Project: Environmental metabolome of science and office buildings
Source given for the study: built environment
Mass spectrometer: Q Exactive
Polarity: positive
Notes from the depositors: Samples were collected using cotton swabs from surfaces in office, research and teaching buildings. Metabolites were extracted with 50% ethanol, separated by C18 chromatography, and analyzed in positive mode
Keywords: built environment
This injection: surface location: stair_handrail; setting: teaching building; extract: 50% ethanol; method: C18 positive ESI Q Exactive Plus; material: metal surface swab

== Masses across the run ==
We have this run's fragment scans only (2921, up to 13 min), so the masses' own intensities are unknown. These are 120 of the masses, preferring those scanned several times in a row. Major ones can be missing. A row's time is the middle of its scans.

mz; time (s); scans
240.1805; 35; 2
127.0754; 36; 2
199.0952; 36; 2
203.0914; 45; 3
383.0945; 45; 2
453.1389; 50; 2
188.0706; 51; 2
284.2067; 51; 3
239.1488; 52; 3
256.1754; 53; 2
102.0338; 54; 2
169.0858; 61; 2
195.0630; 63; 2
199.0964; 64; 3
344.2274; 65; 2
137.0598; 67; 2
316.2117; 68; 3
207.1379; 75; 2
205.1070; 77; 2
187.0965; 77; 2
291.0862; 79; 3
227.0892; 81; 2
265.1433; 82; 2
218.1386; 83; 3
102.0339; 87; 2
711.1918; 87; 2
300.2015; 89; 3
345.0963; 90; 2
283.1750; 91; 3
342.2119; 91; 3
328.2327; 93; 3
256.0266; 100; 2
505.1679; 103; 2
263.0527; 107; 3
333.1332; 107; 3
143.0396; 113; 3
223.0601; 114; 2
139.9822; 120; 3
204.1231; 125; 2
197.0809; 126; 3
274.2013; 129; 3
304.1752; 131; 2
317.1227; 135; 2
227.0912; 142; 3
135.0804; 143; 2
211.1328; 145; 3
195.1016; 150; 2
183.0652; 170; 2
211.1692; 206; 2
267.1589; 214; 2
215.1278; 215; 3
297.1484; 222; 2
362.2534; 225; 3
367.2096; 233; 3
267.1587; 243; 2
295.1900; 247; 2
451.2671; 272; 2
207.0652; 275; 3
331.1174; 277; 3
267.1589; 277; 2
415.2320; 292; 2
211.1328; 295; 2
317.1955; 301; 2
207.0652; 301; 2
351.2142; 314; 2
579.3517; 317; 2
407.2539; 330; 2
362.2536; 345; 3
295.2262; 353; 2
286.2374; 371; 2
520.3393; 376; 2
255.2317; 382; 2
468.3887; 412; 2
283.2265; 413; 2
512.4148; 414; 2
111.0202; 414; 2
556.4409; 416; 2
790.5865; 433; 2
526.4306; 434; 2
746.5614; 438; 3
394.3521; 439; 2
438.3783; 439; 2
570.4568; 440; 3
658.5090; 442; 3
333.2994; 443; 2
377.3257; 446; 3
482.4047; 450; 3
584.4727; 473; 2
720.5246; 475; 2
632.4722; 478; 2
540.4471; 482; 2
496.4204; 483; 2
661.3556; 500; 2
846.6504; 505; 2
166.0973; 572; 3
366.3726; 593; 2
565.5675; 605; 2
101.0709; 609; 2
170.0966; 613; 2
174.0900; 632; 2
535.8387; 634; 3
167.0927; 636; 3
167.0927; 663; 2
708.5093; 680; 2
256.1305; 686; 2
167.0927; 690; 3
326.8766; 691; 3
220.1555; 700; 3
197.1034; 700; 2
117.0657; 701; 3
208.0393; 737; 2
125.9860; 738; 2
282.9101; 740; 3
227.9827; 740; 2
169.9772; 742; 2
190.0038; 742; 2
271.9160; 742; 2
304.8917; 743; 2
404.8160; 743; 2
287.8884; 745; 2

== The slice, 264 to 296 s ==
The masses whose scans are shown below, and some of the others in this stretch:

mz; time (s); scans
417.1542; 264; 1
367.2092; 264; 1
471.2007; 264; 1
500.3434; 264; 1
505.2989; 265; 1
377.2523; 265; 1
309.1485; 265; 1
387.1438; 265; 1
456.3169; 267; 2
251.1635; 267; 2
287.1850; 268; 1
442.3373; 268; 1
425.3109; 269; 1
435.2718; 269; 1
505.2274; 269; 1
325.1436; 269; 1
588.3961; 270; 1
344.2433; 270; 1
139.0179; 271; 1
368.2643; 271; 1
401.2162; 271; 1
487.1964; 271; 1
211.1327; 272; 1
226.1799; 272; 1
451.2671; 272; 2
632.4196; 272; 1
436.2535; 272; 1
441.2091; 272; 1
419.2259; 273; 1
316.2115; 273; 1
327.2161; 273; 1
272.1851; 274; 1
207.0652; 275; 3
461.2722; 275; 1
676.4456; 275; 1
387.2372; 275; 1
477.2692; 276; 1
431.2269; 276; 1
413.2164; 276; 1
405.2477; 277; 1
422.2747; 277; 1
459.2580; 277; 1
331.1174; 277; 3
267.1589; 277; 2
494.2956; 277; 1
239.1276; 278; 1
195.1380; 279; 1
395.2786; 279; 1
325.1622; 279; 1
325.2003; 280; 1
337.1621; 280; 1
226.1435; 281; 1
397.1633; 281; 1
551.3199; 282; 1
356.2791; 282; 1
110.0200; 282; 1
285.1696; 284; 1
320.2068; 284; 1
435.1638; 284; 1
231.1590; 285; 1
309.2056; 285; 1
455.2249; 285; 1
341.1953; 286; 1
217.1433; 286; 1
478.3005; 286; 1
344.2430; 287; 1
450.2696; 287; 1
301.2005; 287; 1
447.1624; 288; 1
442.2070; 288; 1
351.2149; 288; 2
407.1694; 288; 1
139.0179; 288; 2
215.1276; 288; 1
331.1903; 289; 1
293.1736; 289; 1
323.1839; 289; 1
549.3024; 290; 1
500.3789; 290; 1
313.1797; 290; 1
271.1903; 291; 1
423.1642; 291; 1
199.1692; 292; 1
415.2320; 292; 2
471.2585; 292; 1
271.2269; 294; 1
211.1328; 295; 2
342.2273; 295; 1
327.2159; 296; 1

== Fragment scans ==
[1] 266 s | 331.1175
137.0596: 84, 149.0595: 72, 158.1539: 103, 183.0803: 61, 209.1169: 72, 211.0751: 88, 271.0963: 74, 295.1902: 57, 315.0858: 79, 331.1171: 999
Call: Precursor loses C2H4O2 to 271.0963. Assigned product ions: 315.0858 C17H15O6+, 271.0963 C16H15O4+, 211.0751 C14H11O2+, 183.0803 C13H11O+, 149.0595 C9H9O2+, 137.0596 C8H9O2+. Ion C18H19O6+, likely [M+H]+ of C18H18O6; structure open. Estimated probability 0.81.

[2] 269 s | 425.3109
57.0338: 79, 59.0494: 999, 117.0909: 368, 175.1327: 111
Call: Fragments: 117.0909 C6H13O2+, 59.0494 C3H7O+. Putatively PPG (7) (C21H44O8, [M+H]+): CC(O)COC(C)COC(C)COC(C)COC(C)COC(C)COC(C)CO. Compound class: Organic oxygen compounds > Organooxygen compounds.

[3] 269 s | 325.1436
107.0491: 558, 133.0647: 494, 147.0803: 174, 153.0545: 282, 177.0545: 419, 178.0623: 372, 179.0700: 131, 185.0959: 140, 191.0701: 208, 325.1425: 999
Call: The ion is C20H21O4+. Estimated probability 0.99.

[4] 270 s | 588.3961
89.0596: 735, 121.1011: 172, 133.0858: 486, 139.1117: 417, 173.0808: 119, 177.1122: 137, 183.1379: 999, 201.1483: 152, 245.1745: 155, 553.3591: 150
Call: Ion C27H58NO12+, likely [M+NH4]+ of C27H54O12; structure open. Estimated probability 0.98.

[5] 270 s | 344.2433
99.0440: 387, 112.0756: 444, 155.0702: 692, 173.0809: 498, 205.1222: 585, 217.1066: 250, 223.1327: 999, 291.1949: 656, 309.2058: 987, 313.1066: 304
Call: Precursor loses H2O + NH3 to 309.2058. Fragments: 309.2058 C18H29O4+, 155.0702 C8H11O3+. The ion is C18H34NO5+. Estimated probability 0.99.

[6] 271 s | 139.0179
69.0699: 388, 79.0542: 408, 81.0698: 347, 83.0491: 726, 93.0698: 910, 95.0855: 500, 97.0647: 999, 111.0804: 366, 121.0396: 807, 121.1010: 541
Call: Not annotated.

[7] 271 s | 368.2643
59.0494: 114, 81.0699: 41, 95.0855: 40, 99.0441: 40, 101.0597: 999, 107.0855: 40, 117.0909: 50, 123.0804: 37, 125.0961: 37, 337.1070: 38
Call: Peaks explained: 101.0597 C5H9O2+, 59.0494 C3H7O+. Ion C17H38NO7+, likely [M+NH4]+ of C17H34O7; structure open. Estimated probability 0.79.

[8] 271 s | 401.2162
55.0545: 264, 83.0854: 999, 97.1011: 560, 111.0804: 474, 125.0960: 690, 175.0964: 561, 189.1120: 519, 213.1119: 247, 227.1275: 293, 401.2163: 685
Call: Peaks explained: 189.1120 C9H17O4+, 175.0964 C8H15O4+, 125.0960 C8H13O+, 111.0804 C7H11O+, 97.1011 C7H13+, 83.0854 C6H11+. Best ion formula, uncertain: C20H33O8+. Estimated probability 0.70.

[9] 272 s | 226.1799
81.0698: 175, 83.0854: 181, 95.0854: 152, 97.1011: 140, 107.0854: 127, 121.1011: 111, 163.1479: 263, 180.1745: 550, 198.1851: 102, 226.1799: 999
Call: Peaks explained: 180.1745 C12H22N+, 163.1479 C12H19+. The ion is C13H24NO2+. Estimated probability 1.00.

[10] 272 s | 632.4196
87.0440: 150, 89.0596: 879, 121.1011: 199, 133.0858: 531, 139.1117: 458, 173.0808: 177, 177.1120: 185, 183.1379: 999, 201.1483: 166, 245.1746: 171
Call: Ion C29H62NO13+, likely [M+NH4]+ of C29H58O13; structure open. Estimated probability 0.96.

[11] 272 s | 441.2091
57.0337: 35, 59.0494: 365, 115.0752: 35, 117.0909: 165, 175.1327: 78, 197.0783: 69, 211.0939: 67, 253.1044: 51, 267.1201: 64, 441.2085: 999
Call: Ion C20H34NaO9+, likely [M+Na]+ of C20H34O9; structure open. Estimated probability 0.97.

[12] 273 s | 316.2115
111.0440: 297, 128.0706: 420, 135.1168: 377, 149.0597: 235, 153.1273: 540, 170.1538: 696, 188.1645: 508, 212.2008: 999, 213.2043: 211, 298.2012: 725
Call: Fragments: 298.2012 C16H28NO4+, 212.2008 C13H26NO+, 170.1538 C10H20NO+. Ion C16H30NO5+, likely [M+H]+ of C16H29NO5; structure open. Estimated probability 0.77.

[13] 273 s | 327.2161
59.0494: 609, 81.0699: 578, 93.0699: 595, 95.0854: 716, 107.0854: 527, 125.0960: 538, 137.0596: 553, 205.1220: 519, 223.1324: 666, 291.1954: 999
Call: Precursor loses 2 H2O to 291.1954. Assigned product ions: 291.1954 C18H27O3+, 223.1324 C13H19O3+, 95.0854 C7H11+, 59.0494 C3H7O+. Ion C18H31O5+, likely [M+H]+ of C18H30O5; structure open. Estimated probability 0.77.

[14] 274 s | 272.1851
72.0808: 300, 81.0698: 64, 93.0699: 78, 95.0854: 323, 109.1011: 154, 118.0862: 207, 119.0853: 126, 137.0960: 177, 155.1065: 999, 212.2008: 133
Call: Fragments: 155.1065 C9H15O2+, 118.0862 C5H12NO2+, 95.0854 C7H11+, 72.0808 C4H10N+. Ion C14H26NO4+, likely [M+H]+ of C14H25NO4; structure open. Estimated probability 0.94. Likely class: Carboxylic acids and derivatives.

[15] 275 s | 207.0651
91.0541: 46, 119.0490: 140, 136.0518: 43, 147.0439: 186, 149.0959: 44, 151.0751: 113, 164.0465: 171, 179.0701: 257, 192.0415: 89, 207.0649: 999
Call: Ion C11H11O4+, likely [M+H]+ of C11H10O4; structure open. Estimated probability 0.97.

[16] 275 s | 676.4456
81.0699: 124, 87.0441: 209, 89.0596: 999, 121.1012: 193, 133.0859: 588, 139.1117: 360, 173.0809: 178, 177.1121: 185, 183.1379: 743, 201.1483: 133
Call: Ion C31H66NO14+, likely [M+NH4]+ of C31H62O14; structure open. Estimated probability 0.92.

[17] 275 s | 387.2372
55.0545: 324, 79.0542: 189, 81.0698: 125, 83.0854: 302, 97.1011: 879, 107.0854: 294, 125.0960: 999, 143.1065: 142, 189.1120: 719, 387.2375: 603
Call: Assigned product ions: 125.0960 C8H13O+, 97.1011 C7H13+. The ion is C20H35O7+. Estimated probability 1.00.

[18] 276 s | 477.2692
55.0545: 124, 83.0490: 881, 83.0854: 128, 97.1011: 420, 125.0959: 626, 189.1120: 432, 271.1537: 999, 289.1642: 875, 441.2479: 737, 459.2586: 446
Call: Fragments: 271.1537 C14H23O5+, 83.0490 C5H7O+. The ion is C23H41O10+. Estimated probability 0.99.

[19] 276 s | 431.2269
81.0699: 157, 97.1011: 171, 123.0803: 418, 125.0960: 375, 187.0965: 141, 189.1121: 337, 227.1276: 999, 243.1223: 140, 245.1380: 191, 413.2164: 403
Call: The ion is C21H35O9+. Estimated probability 0.96.

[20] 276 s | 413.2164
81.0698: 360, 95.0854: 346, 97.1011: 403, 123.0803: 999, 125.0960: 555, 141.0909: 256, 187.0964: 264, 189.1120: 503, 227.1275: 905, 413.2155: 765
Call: The ion is C21H33O8+. Another ion of the same compound would help confirm this. Estimated probability 0.93.

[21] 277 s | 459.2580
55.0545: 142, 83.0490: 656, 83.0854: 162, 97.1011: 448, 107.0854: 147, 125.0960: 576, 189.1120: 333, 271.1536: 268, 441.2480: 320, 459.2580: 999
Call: Precursor ion composition C23H39O9+; no structure assigned.

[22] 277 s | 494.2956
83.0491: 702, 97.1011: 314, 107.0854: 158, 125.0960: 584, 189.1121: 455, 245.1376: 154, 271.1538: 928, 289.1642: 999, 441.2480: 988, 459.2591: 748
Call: Ion C23H44NO10+, likely [M+NH4]+ of C23H40O10; structure open. Estimated probability 1.00.
Possible structures for C23H40O10 [M+NH4]+ (probability): O=C(O)CCCCCCCC(=O)OCC(CO)(CO)COC(=O)CCCCCCCC(=O)O (in silico) 0.16; none of these 0.84

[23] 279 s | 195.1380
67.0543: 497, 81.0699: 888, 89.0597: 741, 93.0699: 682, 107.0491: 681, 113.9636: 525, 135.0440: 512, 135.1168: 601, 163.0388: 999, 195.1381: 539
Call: Precursor loses C2H4O2 to 135.1168. The ion is C12H19O2+. Estimated probability 1.00.

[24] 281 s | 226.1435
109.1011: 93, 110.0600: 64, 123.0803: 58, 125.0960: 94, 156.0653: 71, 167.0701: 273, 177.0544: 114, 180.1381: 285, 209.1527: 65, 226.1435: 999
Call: Precursor loses CH2O2 to 180.1381, C3H9N to 167.0701. Ion C12H20NO3+, likely [M+H]+ of C12H19NO3; structure open. Estimated probability 0.83.

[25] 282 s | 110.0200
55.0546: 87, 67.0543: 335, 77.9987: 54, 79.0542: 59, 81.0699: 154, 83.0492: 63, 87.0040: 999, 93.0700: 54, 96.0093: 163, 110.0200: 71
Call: Not annotated.

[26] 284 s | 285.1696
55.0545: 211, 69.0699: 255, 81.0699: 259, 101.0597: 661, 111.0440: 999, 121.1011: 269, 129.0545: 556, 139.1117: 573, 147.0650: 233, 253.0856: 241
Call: Peaks explained: 139.1117 C9H15O+, 111.0440 C6H7O2+, 101.0597 C5H9O2+. The ion is C15H25O5+. Estimated probability 0.99.

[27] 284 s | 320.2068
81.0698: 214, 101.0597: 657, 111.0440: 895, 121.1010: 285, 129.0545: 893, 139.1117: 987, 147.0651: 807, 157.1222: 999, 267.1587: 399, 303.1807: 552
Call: The ion is C15H30NO6+. Estimated probability 1.00.

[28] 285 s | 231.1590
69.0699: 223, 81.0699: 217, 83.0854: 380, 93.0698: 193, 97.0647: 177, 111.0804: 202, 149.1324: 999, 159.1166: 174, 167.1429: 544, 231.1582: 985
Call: Assigned ions: 167.1429 C11H19O+, 149.1324 C11H17+, 83.0854 C6H11+, 69.0699 C5H9+. Ion C12H23O4+, likely [M+H]+ of C12H22O4; structure open. Estimated probability 0.98. Likely class: Fatty Acyls.
Possible structures for C12H22O4 [M+H]+ (probability): Dodecanedioic acid, O=C(O)CCCCCCCCCCC(=O)O 0.40; none of these 0.60

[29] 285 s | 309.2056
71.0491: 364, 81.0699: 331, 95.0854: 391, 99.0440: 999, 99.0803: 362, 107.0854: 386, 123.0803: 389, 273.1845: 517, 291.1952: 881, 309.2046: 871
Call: The ion is C18H29O4+. Estimated probability 1.00.

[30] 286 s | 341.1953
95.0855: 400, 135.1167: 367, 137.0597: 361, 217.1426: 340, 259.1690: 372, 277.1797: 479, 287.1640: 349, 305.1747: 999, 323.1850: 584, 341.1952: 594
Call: Fragments: 323.1850 C18H27O5+, 305.1747 C18H25O4+, 277.1797 C17H25O3+, 259.1690 C17H23O2+, 135.1167 C10H15+, 95.0855 C7H11+. The ion is C18H29O6+. Estimated probability 0.95.

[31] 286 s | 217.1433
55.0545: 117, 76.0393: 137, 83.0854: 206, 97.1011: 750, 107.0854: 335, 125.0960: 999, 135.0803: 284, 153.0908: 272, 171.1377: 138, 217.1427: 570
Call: Peaks explained: 125.0960 C8H13O+, 97.1011 C7H13+. The ion is C11H21O4+. Estimated probability 1.00.

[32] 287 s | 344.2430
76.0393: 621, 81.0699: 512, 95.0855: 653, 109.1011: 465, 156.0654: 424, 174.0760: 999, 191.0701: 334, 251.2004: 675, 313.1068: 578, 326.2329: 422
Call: Ion C18H34NO5+, likely [M+H]+ of C18H33NO5; structure open. Estimated probability 0.92. Likely class: Carboxylic acids and derivatives.
Possible structures for C18H33NO5 [M+H]+ (probability): O=C(O)CNC(=O)CCCCCCCCC(=O)CCCCCCO (in silico) 0.09; 16-(carboxymethylamino)-16-oxohexadecanoic acid, O=C(O)CCCCCCCCCCCCCCC(=O)NCC(=O)O (in silico) 0.03; none of these 0.88

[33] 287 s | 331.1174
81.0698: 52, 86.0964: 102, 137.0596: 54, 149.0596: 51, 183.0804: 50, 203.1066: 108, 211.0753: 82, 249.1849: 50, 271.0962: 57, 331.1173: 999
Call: Precursor loses C2H4O2 to 271.0962. By mass alone: 86.0964 C5H12N+, 81.0698 C6H9+.

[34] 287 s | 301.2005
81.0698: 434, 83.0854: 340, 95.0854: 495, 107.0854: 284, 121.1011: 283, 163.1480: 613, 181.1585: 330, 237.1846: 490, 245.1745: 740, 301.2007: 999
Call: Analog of Brassylic acid (O=C(O)CCCCCCCCCCCC(=O)O); mass difference +56.0262, +C3H4O. So [M+H]+ of C16H28O5. The link is tentative.

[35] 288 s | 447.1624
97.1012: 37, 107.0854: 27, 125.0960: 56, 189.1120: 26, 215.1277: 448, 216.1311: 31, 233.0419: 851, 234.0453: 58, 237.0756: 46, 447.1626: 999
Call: Ion C21H28NaO9+, likely [M+Na]+ of C21H28O9; structure open. Another ion of the same compound would help confirm this. Estimated probability 0.92.

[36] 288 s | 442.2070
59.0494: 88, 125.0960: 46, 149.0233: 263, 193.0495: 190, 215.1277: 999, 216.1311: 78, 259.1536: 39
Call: Elutes with scan 35, and the two masses fit one molecule, C21H28O9, as [M+Na]+ there and [M+NH4]+ here. The ion is then C21H32NO9+.

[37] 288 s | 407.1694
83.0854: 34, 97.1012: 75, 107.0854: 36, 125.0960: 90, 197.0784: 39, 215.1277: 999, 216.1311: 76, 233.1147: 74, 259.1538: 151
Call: Fragments: 259.1538 C13H23O5+, 215.1277 C11H19O4+, 125.0960 C8H13O+. Best ion formula, uncertain: C21H27O8+. Estimated probability 0.57.

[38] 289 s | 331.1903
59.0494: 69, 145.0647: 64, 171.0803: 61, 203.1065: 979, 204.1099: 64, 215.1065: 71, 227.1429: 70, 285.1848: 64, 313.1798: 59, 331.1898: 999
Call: Fragments: 215.1065 C14H15O2+, 203.1065 C13H15O2+. Tentatively 15-Hydroxy-7-oxodehydroabietic acid, CC(C)(O)c1ccc2c(c1)C(=O)CC1C(C)(C(=O)O)CCCC21C or a related isomer (C20H26O4, [M+H]+). Estimated probability 0.55.
Possible structures for C20H26O4 [M+H]+ (probability): 15-Hydroxy-7-oxodehydroabietic acid, CC(C)(O)c1ccc2c(c1)C(=O)CC1C(C)(C(=O)O)CCCC21C 0.39; none of these 0.61

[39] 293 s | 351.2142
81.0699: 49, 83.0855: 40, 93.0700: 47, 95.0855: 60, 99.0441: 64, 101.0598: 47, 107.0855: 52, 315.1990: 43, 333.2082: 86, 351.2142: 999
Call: Ion C18H32NaO5+, likely [M+Na]+ of C18H32O5; structure open. Another ion of the same compound would help confirm this. Estimated probability 0.74.

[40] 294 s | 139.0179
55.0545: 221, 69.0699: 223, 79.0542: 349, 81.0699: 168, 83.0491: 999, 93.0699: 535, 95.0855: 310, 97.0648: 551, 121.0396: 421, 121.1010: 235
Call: By mass alone: 55.0545 C4H7+.

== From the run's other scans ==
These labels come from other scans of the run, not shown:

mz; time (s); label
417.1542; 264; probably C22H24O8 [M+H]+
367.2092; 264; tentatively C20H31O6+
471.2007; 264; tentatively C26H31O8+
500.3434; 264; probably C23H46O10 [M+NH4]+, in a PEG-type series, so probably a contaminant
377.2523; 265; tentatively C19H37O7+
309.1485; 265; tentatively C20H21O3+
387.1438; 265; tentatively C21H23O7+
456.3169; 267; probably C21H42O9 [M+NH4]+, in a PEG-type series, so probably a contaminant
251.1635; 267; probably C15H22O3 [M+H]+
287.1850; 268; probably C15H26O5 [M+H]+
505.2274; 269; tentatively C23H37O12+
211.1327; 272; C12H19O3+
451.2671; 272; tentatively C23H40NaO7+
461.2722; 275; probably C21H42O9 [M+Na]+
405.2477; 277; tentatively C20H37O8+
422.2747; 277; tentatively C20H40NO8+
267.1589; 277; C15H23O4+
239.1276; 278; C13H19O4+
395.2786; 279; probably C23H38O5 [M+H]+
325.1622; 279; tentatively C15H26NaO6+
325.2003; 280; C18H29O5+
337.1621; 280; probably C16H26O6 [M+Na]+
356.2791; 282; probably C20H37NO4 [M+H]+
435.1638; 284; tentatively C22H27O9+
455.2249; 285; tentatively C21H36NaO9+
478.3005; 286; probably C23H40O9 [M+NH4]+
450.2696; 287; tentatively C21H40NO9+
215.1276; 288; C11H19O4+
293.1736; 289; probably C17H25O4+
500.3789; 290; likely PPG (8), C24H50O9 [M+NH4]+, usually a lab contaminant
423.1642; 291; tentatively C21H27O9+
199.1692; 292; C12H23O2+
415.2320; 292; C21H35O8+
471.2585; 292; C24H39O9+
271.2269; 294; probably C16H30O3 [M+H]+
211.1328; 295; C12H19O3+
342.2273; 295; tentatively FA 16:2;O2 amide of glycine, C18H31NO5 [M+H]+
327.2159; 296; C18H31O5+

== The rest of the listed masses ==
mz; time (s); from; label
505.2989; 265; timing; probably [M+Na]+ of the molecule that gives 500.3434 (C23H46O10), in a PEG-type series, so probably a contaminant
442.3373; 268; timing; probably [M+NH4]+ of the molecule that gives 425.3109 (putatively PPG (7)), usually a lab contaminant
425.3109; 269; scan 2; putatively PPG (7), C21H44O8 [M+H]+, usually a lab contaminant
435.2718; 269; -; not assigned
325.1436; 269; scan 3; C20H21O4+
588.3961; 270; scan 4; probably C27H54O12 [M+NH4]+, in a PEG-type series, so probably a contaminant
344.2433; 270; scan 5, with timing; probably [M+NH4]+ of the molecule that gives 327.2161 (C18H30O5)
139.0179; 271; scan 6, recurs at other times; not assigned (perhaps background, or a peak's tail)
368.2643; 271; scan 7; probably C17H34O7 [M+NH4]+, in a PEG-type series, so probably a contaminant
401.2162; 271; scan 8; tentatively C20H33O8+
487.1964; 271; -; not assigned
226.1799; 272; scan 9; C13H24NO2+
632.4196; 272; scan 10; probably C29H58O13 [M+NH4]+
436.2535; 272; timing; probably [M+NH4]+ of the molecule that gives 441.2091 (C20H34O9)
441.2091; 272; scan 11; probably C20H34O9 [M+Na]+
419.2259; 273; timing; probably [M+H]+ of the molecule that gives 441.2091 (C20H34O9)
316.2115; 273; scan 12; probably C16H29NO5 [M+H]+
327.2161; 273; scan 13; probably C18H30O5 [M+H]+
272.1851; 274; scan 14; probably C14H25NO4 [M+H]+
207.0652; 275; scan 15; probably C11H10O4 [M+H]+
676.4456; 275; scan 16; probably C31H62O14 [M+NH4]+
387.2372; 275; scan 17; C20H35O7+
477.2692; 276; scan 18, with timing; probably [M+H]+ of the molecule that gives 494.2956 (C23H40O10)
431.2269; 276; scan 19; C21H35O9+
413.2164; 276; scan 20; probably C21H33O8+
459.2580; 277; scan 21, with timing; probably [M+H-H2O]+ of the molecule that gives 494.2956 (C23H40O10)
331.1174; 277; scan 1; probably C18H18O6 [M+H]+
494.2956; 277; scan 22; probably C23H40O10 [M+NH4]+
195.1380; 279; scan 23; C12H19O2+
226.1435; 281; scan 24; probably C12H19NO3 [M+H]+
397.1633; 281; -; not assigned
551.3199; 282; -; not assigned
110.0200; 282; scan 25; not assigned
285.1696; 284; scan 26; C15H25O5+
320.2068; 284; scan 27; C15H30NO6+
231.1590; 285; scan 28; probably C12H22O4 [M+H]+
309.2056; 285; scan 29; C18H29O4+
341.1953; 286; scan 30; C18H29O6+
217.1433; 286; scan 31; C11H21O4+
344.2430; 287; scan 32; probably C18H33NO5 [M+H]+
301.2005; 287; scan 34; probably C16H28O5 [M+H]+
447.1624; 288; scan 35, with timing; probably [M+Na]+ of the molecule that gives 442.2070 (C21H28O9)
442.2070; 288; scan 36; probably C21H28O9 [M+NH4]+
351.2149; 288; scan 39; probably C18H32O5 [M+Na]+
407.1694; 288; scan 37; tentatively C21H27O8+
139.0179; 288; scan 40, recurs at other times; not assigned (perhaps background, or a peak's tail)
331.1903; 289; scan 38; tentatively 15-Hydroxy-7-oxodehydroabietic acid or an isomer, C20H26O4 [M+H]+
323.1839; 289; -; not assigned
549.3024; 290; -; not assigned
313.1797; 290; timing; probably [M+H-H2O]+ of the molecule that gives 331.1903 (tentatively 15-Hydroxy-7-oxodehydroabietic acid or an isomer)
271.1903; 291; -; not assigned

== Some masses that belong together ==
- At 264 s, 2 masses probably come from one molecule, C23H46O10, in a PEG-type series, so probably a contaminant: 500.3434 [M+NH4]+ and 505.2989 [M+Na]+.
- At 269 s, 2 masses probably come from one molecule, putatively PPG (7) (C21H44O8), usually a lab contaminant: 425.3109 [M+H]+ and 442.3373 [M+NH4]+.
- At 272 s, 3 masses probably come from one molecule, C20H34O9: 441.2091 [M+Na]+, 419.2259 [M+H]+ and 436.2535 [M+NH4]+.
- At 273 s, 2 masses probably come from one molecule, C18H30O5: 327.2161 [M+H]+ and 344.2433 [M+NH4]+.
- At 277 s, 3 masses probably come from one molecule, C23H40O10: 494.2956 [M+NH4]+, 477.2692 [M+H]+ and 459.2580 [M+H-H2O]+.
- At 288 s, 2 masses probably come from one molecule, C21H28O9: 442.2070 [M+NH4]+ and 447.1624 [M+Na]+.
- At 289 s, 2 masses probably come from one molecule, tentatively 15-Hydroxy-7-oxodehydroabietic acid or an isomer (C20H26O4): 331.1903 [M+H]+ and 313.1797 [M+H-H2O]+.